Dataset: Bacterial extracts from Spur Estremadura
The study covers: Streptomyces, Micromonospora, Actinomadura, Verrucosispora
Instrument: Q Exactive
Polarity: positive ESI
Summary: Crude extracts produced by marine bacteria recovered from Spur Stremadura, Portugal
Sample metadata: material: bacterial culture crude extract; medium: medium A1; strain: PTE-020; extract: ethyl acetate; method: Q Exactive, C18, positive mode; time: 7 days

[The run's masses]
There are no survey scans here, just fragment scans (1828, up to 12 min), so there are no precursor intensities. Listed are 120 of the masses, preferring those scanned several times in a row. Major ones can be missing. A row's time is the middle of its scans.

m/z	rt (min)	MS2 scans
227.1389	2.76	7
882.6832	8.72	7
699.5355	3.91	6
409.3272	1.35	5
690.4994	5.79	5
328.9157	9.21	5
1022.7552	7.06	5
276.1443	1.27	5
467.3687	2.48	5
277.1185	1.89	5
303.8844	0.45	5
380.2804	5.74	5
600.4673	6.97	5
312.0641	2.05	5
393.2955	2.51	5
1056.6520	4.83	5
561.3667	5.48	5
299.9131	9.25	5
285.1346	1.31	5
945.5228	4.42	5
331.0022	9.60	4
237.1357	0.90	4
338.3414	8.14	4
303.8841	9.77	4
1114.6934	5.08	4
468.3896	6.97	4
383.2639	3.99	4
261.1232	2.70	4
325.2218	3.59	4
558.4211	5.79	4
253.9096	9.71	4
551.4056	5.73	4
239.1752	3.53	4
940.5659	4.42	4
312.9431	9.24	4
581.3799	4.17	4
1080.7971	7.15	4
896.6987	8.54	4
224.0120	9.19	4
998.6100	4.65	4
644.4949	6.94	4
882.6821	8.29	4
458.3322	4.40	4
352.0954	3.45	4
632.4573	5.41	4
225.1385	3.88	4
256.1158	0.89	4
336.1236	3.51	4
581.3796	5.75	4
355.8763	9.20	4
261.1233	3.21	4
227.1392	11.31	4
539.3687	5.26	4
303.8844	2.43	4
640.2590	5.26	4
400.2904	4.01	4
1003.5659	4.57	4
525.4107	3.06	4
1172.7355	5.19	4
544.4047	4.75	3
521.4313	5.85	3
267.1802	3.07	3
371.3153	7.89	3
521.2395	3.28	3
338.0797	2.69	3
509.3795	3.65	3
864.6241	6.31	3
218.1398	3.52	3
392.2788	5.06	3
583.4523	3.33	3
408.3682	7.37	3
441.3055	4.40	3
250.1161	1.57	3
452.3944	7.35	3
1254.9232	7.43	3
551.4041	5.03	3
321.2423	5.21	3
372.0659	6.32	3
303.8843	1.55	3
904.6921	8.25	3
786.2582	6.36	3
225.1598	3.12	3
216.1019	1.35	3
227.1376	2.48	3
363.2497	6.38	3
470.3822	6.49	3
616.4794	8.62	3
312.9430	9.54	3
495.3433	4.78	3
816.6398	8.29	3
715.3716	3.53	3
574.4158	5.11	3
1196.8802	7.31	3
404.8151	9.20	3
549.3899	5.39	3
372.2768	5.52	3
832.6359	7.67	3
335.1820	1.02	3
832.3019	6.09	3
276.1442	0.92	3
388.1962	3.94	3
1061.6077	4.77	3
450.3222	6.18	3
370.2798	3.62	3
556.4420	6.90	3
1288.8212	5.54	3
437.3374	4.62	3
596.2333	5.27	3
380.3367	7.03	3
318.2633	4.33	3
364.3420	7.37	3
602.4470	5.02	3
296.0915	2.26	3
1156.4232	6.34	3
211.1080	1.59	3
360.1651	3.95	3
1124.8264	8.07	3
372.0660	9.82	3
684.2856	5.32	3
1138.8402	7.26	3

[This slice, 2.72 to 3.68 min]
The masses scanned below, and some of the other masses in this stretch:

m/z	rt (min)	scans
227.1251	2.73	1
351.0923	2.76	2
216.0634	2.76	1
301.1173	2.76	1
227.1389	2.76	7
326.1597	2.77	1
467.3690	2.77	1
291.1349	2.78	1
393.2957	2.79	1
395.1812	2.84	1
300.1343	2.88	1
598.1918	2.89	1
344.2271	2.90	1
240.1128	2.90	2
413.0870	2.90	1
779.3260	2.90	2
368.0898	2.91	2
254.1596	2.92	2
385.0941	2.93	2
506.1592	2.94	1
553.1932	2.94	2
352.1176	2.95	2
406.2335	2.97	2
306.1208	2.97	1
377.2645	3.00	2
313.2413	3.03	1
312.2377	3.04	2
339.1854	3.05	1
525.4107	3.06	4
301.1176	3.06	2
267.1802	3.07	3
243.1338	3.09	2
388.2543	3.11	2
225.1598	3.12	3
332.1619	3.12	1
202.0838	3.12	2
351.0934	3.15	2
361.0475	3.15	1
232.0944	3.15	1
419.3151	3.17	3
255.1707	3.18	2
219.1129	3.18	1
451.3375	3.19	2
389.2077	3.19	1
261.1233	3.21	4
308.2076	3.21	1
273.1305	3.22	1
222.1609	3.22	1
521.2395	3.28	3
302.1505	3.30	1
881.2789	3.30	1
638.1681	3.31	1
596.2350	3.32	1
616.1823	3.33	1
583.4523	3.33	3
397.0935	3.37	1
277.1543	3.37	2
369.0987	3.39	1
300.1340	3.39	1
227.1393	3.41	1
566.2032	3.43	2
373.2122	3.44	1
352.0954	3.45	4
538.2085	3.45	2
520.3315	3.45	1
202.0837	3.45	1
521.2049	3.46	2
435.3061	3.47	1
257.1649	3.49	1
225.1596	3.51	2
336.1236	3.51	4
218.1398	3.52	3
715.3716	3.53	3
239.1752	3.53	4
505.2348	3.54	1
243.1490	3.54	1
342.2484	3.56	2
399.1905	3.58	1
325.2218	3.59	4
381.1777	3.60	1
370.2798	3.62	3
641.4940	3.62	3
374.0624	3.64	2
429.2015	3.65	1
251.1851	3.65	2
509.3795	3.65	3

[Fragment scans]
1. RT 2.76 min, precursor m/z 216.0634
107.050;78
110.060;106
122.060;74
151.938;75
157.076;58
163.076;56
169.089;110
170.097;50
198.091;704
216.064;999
Best ion formula, uncertain: C10H11NNaO3+. Another ion of the same compound would help confirm this.

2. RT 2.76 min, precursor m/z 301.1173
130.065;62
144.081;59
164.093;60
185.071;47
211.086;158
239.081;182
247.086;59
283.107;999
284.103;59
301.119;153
Tentatively 3,4,5-trihydroxy-1-(9H-pyrido[3,4-b]indol-1-yl)pentan-1-one, O=C(CC(O)C(O)CO)c1nccc2c1[nH]c1ccccc12 (C16H16N2O4, [M+H]+). Class: Harmala alkaloids.
Annotated peaks:
301.119 C16H17N2O4+ precursor
283.107 C16H15N2O3+ (H2O lost)
247.086 C16H11N2O+ (3 H2O lost)
239.081 C14H11N2O2+ (C2H6O2 lost)
211.086 C13H11N2O+ (C3H6O3 lost)
185.071 C11H9N2O+
144.081 C10H10N+
130.065 C9H8N+
Structure candidates for C16H16N2O4 [M+H]+, most likely first:
3,4,5-trihydroxy-1-(9H-pyrido[3,4-b]indol-1-yl)pentan-1-one, O=C(CC(O)C(O)CO)c1nccc2c1[nH]c1ccccc12 (0.62)
3,4,5-trihydroxy-2-(9H-pyrido[3,4-b]indol-1-yl)pentanal, O=CC(c1nccc2c1[nH]c1ccccc12)C(O)C(O)CO (0.03)
other (0.35)

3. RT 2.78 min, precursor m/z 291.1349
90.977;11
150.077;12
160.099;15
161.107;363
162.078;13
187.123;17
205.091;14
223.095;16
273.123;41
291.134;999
Formula candidates: C15H19N2O4+ 0.84. If right, neutral C15H18N2O4, [M+H]+. Under C15H19N2O4+: assigned ions: 273.123 C15H17N2O3+, 187.123 C12H15N2+, 161.107 C10H13N2+. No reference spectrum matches.

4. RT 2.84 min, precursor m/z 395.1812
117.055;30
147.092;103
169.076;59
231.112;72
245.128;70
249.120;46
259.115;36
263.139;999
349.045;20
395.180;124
Precursor loses C5H8O4 to 263.139. Formula candidates: C19H27N2O7+ 0.56. If right, neutral C19H26N2O7, [M+H]+. Under C19H27N2O7+: fragments: 263.139 C14H19N2O3+, 245.128 C14H17N2O2+, 231.112 C13H15N2O2+, 169.076 C11H9N2+, 147.092 C9H11N2+. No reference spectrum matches.

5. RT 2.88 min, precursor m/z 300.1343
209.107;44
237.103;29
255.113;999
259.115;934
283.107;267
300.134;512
Likely formula C16H17N3O3 ([M+H]+, ion C16H18N3O3+).
Annotated peaks:
300.134 C16H18N3O3+ precursor
283.107 C16H15N2O3+ (NH3 lost)
255.113 C15H15N2O2+ (CH3NO lost)
209.107 C14H13N2+ (C2H5NO3 lost)

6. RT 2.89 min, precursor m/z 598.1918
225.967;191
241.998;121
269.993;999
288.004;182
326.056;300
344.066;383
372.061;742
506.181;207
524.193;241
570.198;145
Precursor loses CO to 570.198, C2H2O3 to 524.193. Formula: undetermined. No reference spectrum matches.

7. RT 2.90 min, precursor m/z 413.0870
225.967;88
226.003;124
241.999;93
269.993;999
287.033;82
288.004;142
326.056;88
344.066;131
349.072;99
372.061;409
Probably not a sample metabolite as such: iron adduct ion, FeC17H25O8+.

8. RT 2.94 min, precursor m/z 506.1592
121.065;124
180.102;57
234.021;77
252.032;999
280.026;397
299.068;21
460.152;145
Fragments with one fitting formula: 121.065 C8H9O+. Formula candidates: C23H28N3O8S+ 0.39; C17H29N3NaO13+ 0.09. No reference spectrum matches.

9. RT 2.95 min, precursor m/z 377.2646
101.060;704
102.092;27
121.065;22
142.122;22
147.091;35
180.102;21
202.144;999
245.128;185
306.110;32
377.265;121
Fragments with one fitting formula: 101.060 C5H9O2+. Formula candidates: C18H37N2O6+ 0.37. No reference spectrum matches.

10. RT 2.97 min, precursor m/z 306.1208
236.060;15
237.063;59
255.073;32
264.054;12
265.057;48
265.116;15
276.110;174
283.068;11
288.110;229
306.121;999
Likely formula C16H17N3O2 ([M+Na]+, ion C16H17N3NaO2+). Another ion of the same compound would help confirm this.
Annotated peaks:
306.121 C16H17N3NaO2+ precursor
288.110 C16H15N3NaO+ (H2O lost)
276.110 C15H15N3NaO+ (CH2O lost)
237.063 C12H10N2NaO2+ (C4H7N lost)

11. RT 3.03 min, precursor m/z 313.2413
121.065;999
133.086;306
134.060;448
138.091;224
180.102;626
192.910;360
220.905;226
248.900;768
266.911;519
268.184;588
Best ion formula, uncertain: C14H34NO6+. What was isolated is the M+1 isotope of that ion.

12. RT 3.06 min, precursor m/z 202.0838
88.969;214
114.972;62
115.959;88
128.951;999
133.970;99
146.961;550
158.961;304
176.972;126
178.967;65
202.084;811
Reads as inorganic or metal-containing ion.

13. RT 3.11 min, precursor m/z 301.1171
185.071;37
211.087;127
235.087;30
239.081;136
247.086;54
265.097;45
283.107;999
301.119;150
Tentatively 3,4,5-trihydroxy-1-(9H-pyrido[3,4-b]indol-1-yl)pentan-1-one, O=C(CC(O)C(O)CO)c1nccc2c1[nH]c1ccccc12 (C16H16N2O4, [M+H]+). Class: Harmala alkaloids.
Annotated peaks:
301.119 C16H17N2O4+ precursor
283.107 C16H15N2O3+ (H2O lost)
265.097 C16H13N2O2+ (2 H2O lost)
247.086 C16H11N2O+ (3 H2O lost)
239.081 C14H11N2O2+ (C2H6O2 lost)
211.087 C13H11N2O+ (C3H6O3 lost)
Structure candidates for C16H16N2O4 [M+H]+, most likely first:
3,4,5-trihydroxy-1-(9H-pyrido[3,4-b]indol-1-yl)pentan-1-one, O=C(CC(O)C(O)CO)c1nccc2c1[nH]c1ccccc12 (0.64)
3,4,5-trihydroxy-2-(9H-pyrido[3,4-b]indol-1-yl)pentanal, O=CC(c1nccc2c1[nH]c1ccccc12)C(O)C(O)CO (0.03)
other (0.33)

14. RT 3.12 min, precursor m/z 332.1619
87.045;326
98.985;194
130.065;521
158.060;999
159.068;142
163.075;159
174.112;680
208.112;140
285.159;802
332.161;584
Best ion formula, uncertain: C17H22N3O4+.
Annotated peaks:
332.161 C17H22N3O4+ precursor
208.112 C15H14N+
174.112 C8H16NO3+
163.075 C10H11O2+
159.068 C10H9NO+•
158.060 C10H8NO+
130.065 C9H8N+
87.045 C4H7O2+

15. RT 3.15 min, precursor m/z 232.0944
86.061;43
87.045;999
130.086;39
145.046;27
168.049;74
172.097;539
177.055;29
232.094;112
Best ion formula, uncertain: C11H15NNaO3+. Another ion of the same compound would help confirm this.
Annotated peaks:
232.094 C11H15NNaO3+ precursor
172.097 C8H14NO3+ (C3HNa lost)
87.045 C4H7O2+
86.061 C4H8NO+

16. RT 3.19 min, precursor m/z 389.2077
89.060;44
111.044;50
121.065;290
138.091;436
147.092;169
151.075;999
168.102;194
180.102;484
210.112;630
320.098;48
Fragments with one fitting formula: 147.092 C9H11N2+, 121.065 C8H9O+, 111.044 C6H7O2+. Formula candidates: C21H29N2O5+ 0.20. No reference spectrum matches.

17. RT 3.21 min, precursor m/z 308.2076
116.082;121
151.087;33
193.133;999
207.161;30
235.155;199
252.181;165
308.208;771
Likely formula C15H25N5O2 ([M+H]+, ion C15H26N5O2+).
Annotated peaks:
308.208 C15H26N5O2+ precursor
252.181 C12H22N5O+ (C3H4O lost)
235.155 C12H19N4O+ (C3H7NO lost)
193.133 C11H17N2O+
116.082 C4H10N3O+

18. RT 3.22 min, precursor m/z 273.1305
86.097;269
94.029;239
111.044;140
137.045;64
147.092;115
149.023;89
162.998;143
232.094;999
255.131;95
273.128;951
Fragments with one fitting formula: 147.092 C9H11N2+, 94.029 C5H4NO+. Formula: undetermined. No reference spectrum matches.

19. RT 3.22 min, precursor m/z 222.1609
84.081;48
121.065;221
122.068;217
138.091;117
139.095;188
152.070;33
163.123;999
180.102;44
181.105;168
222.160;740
Likely formula C12H19N3O ([M+H]+, ion C12H20N3O+).
Annotated peaks:
222.160 C12H20N3O+ precursor
163.123 C10H15N2+ (C2H5NO lost)
138.091 C8H12NO+ (C4H8N2 lost)
121.065 C8H9O+
84.081 C5H10N+

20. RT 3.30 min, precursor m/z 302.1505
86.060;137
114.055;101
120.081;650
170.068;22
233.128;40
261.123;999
Formula candidates: C16H20N3O3+ 0.79. If right, neutral C16H19N3O3, [M+H]+. Under C16H20N3O3+: fragments: 261.123 C14H17N2O3+, 120.081 C8H10N+, 114.055 C5H8NO2+, 86.060 C4H8NO+. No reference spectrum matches.

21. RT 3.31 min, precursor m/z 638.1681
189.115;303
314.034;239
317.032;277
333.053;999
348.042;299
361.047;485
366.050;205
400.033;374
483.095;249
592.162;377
Precursor loses CH2O2 to 592.162. Formula candidates: C23H32N3O18+ 0.18. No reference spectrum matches.

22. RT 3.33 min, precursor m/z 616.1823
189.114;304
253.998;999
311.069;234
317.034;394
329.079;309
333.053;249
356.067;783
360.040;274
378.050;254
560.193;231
Formula: undetermined. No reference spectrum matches.

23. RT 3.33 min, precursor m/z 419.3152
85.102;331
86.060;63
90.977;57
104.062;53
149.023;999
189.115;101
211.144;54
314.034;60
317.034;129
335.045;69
Likely formula C26H42O4 ([M+H]+, ion C26H43O4+). A better scan would help confirm this.
Annotated peaks:
149.023 C8H5O3+
85.102 C6H13+

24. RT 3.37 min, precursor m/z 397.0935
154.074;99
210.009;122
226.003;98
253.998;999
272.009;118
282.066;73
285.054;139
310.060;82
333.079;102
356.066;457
Probably not a sample metabolite as such: iron adduct ion, FeC17H25O7+.

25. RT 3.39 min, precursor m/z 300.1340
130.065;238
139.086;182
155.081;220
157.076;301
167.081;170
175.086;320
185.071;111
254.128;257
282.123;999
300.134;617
[M+H]+ of C16H17N3O3; a weak lead is O=C1C2CC3(O)c4ccccc4NC3N2C(=O)C2CCCN12 or something close to it.
Annotated peaks:
300.134 C16H18N3O3+ precursor
282.123 C16H16N3O2+ (H2O lost)
254.128 C15H16N3O+ (CH2O2 lost)
185.071 C11H9N2O+
175.086 C10H11N2O+
167.081 C8H11N2O2+
157.076 C10H9N2+
155.081 C7H11N2O2+
139.086 C7H11N2O+
130.065 C9H8N+

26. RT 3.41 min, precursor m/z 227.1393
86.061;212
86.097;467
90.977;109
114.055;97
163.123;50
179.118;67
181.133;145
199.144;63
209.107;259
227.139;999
[M+H]+ of C11H18N2O3; a weak lead is cyclo(L-Leu-L-4-Hyp), CC(C)CC1NC(=O)C2CC(O)CN2C1=O or something close to it. Class: Carboxylic acids and derivatives.
Annotated peaks:
227.139 C11H19N2O3+ precursor
199.144 C10H19N2O2+ (CO lost)
181.133 C10H17N2O+ (CH2O2 lost)
179.118 C10H15N2O+ (CH4O2 lost)
163.123 C10H15N2+ (CH2O2 + H2O lost)
114.055 C5H8NO2+
86.097 C5H12N+
86.061 C4H8NO+

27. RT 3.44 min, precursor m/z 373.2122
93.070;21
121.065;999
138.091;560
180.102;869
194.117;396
Formula candidates: C21H29N2O4+ 0.81. If right, neutral C21H28N2O4, [M+H]+. Under C21H29N2O4+: assigned product ions: 194.117 C11H16NO2+, 180.102 C10H14NO2+, 138.091 C8H12NO+, 121.065 C8H9O+. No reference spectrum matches. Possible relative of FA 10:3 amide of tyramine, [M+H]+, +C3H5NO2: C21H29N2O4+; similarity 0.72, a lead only.

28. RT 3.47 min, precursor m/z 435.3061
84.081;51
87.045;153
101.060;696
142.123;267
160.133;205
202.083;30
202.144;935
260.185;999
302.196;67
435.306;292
Formula candidates: C21H43N2O7+ 0.77. Under C21H43N2O7+: peaks explained: 302.196 C15H28NO5+, 260.185 C13H26NO4+, 202.144 C10H20NO3+, 160.133 C8H18NO2+, 142.123 C8H16NO+, 101.060 C5H9O2+, 87.045 C4H7O2+, 84.081 C5H10N+. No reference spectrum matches.

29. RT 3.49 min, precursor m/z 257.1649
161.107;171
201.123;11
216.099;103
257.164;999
Best ion formula, uncertain: C16H21N2O+.
Annotated peaks:
257.164 C16H21N2O+ precursor
161.107 C10H13N2+ (C6H8O lost)

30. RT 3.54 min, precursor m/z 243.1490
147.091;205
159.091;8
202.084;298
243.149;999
Likely formula C15H18N2O ([M+H]+, ion C15H19N2O+).

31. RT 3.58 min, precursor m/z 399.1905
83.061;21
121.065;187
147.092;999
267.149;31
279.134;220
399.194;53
Best ion formula, uncertain: C20H28N2NaO5+. Another ion of the same compound would help confirm this.
Annotated peaks:
399.194 C20H28N2NaO5+ precursor
279.134 C14H19N2O4+
147.092 C9H11N2+
121.065 C8H9O+

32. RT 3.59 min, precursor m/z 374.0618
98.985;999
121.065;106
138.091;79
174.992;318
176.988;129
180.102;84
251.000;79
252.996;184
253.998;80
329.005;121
Precursor loses C2H7N to 329.005. Fragments with one fitting formula: 121.065 C8H9O+. Formula: undetermined. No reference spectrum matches.

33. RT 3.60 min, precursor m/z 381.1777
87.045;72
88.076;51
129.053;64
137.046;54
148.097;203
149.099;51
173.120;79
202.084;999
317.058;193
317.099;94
Best ion formula, uncertain: C20H26N2NaO4+.
Annotated peaks:
202.084 C10H13NNaO2+
148.097 C6H14NO3+
129.053 C4H10NaO3+
88.076 C4H10NO+
87.045 C4H7O2+

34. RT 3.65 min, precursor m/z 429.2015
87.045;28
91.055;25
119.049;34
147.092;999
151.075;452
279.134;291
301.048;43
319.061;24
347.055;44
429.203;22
Formula candidates: C23H29N2O6+ 0.67. If right, neutral C23H28N2O6, [M+H]+. Under C23H29N2O6+: peaks explained: 279.134 C14H19N2O4+, 151.075 C9H11O2+, 147.092 C9H11N2+. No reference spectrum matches.

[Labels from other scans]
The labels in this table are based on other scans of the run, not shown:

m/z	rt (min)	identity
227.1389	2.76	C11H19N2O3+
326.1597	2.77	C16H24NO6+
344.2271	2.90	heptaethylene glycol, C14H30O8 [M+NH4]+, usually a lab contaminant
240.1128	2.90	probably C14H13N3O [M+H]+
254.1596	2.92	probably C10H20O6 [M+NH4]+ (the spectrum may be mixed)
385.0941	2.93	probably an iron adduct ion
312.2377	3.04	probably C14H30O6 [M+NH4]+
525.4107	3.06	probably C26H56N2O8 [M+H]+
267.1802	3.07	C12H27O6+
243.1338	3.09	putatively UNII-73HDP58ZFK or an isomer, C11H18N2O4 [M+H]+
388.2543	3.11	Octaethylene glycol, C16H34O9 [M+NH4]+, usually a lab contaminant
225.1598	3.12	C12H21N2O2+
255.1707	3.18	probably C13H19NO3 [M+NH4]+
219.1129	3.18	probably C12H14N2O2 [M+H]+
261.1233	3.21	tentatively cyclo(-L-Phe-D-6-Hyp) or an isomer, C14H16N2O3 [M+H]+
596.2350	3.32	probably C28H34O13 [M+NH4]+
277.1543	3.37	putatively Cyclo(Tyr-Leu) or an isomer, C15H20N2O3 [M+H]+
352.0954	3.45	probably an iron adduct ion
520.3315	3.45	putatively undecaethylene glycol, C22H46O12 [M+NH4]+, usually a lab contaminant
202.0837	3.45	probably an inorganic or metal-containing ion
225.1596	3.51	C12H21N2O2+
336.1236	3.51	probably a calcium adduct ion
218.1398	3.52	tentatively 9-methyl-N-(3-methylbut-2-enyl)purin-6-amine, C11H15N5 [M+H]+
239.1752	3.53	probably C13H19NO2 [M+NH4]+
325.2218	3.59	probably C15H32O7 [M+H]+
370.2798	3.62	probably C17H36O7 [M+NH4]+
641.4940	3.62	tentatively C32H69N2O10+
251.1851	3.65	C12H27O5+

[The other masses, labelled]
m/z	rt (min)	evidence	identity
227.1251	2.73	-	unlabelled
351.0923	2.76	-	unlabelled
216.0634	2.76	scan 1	tentatively C10H11NNaO3+
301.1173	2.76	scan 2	tentatively 3,4,5-trihydroxy-1-(9H-pyrido[3,4-b]indol-1-yl)pentan-1-one, C16H16N2O4 [M+H]+
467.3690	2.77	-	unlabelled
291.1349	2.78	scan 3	unlabelled
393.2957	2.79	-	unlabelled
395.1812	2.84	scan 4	unlabelled
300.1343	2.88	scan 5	probably C16H17N3O3 [M+H]+
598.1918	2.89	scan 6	unlabelled
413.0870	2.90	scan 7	probably an iron adduct ion
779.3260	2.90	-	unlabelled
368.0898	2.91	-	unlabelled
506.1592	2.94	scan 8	unlabelled
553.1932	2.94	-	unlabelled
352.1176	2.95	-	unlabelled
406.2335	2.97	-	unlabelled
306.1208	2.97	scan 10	probably C16H17N3O2 [M+Na]+
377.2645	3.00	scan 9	unlabelled
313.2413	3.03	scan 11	perhaps an isotope peak of C14H34NO6+
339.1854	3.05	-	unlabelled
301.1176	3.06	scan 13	tentatively 3,4,5-trihydroxy-1-(9H-pyrido[3,4-b]indol-1-yl)pentan-1-one, C16H16N2O4 [M+H]+
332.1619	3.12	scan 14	tentatively C17H22N3O4+
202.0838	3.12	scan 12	probably an inorganic or metal-containing ion
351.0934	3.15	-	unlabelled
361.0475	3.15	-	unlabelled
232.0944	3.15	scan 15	tentatively C11H15NNaO3+
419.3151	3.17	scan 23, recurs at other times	probably C26H42O4 [M+H]+ (perhaps background, or a peak's tail)
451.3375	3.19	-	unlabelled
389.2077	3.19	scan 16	unlabelled
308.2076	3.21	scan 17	probably C15H25N5O2 [M+H]+
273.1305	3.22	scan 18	unlabelled
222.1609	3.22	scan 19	probably C12H19N3O [M+H]+
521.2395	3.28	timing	probably [2M+H]+ of the molecule that gives 261.1233 (tentatively cyclo(-L-Phe-D-6-Hyp) or an isomer)
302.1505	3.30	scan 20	unlabelled
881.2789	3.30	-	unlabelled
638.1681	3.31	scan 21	unlabelled
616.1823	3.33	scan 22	unlabelled
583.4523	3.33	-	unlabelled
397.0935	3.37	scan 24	probably an iron adduct ion
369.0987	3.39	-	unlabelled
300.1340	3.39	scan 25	tentatively O=C1C2CC3(O)c4ccccc4NC3N2C(=O)C2CCCN12 or an isomer, C16H17N3O3 [M+H]+
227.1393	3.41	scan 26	tentatively cyclo(L-Leu-L-4-Hyp) or an isomer, C11H18N2O3 [M+H]+
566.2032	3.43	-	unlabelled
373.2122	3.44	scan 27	unlabelled
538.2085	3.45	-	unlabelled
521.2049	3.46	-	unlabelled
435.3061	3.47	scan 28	unlabelled
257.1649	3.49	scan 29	tentatively C16H21N2O+
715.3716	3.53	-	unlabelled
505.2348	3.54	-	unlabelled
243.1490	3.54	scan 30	probably C15H18N2O [M+H]+
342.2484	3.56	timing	probably [M+NH4]+ of the molecule that gives 325.2218 (C15H32O7)
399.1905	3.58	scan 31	tentatively C20H28N2NaO5+
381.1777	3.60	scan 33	tentatively C20H26N2NaO4+
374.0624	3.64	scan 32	unlabelled
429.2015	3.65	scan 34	unlabelled
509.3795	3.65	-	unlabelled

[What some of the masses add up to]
- At 3.21 min, 2 masses probably come from one molecule, tentatively cyclo(-L-Phe-D-6-Hyp) or an isomer (C14H16N2O3): 261.1233 [M+H]+ and 521.2395 [2M+H]+.
- At 3.59 min, 2 masses probably come from one molecule, C15H32O7: 325.2218 [M+H]+ and 342.2484 [M+NH4]+.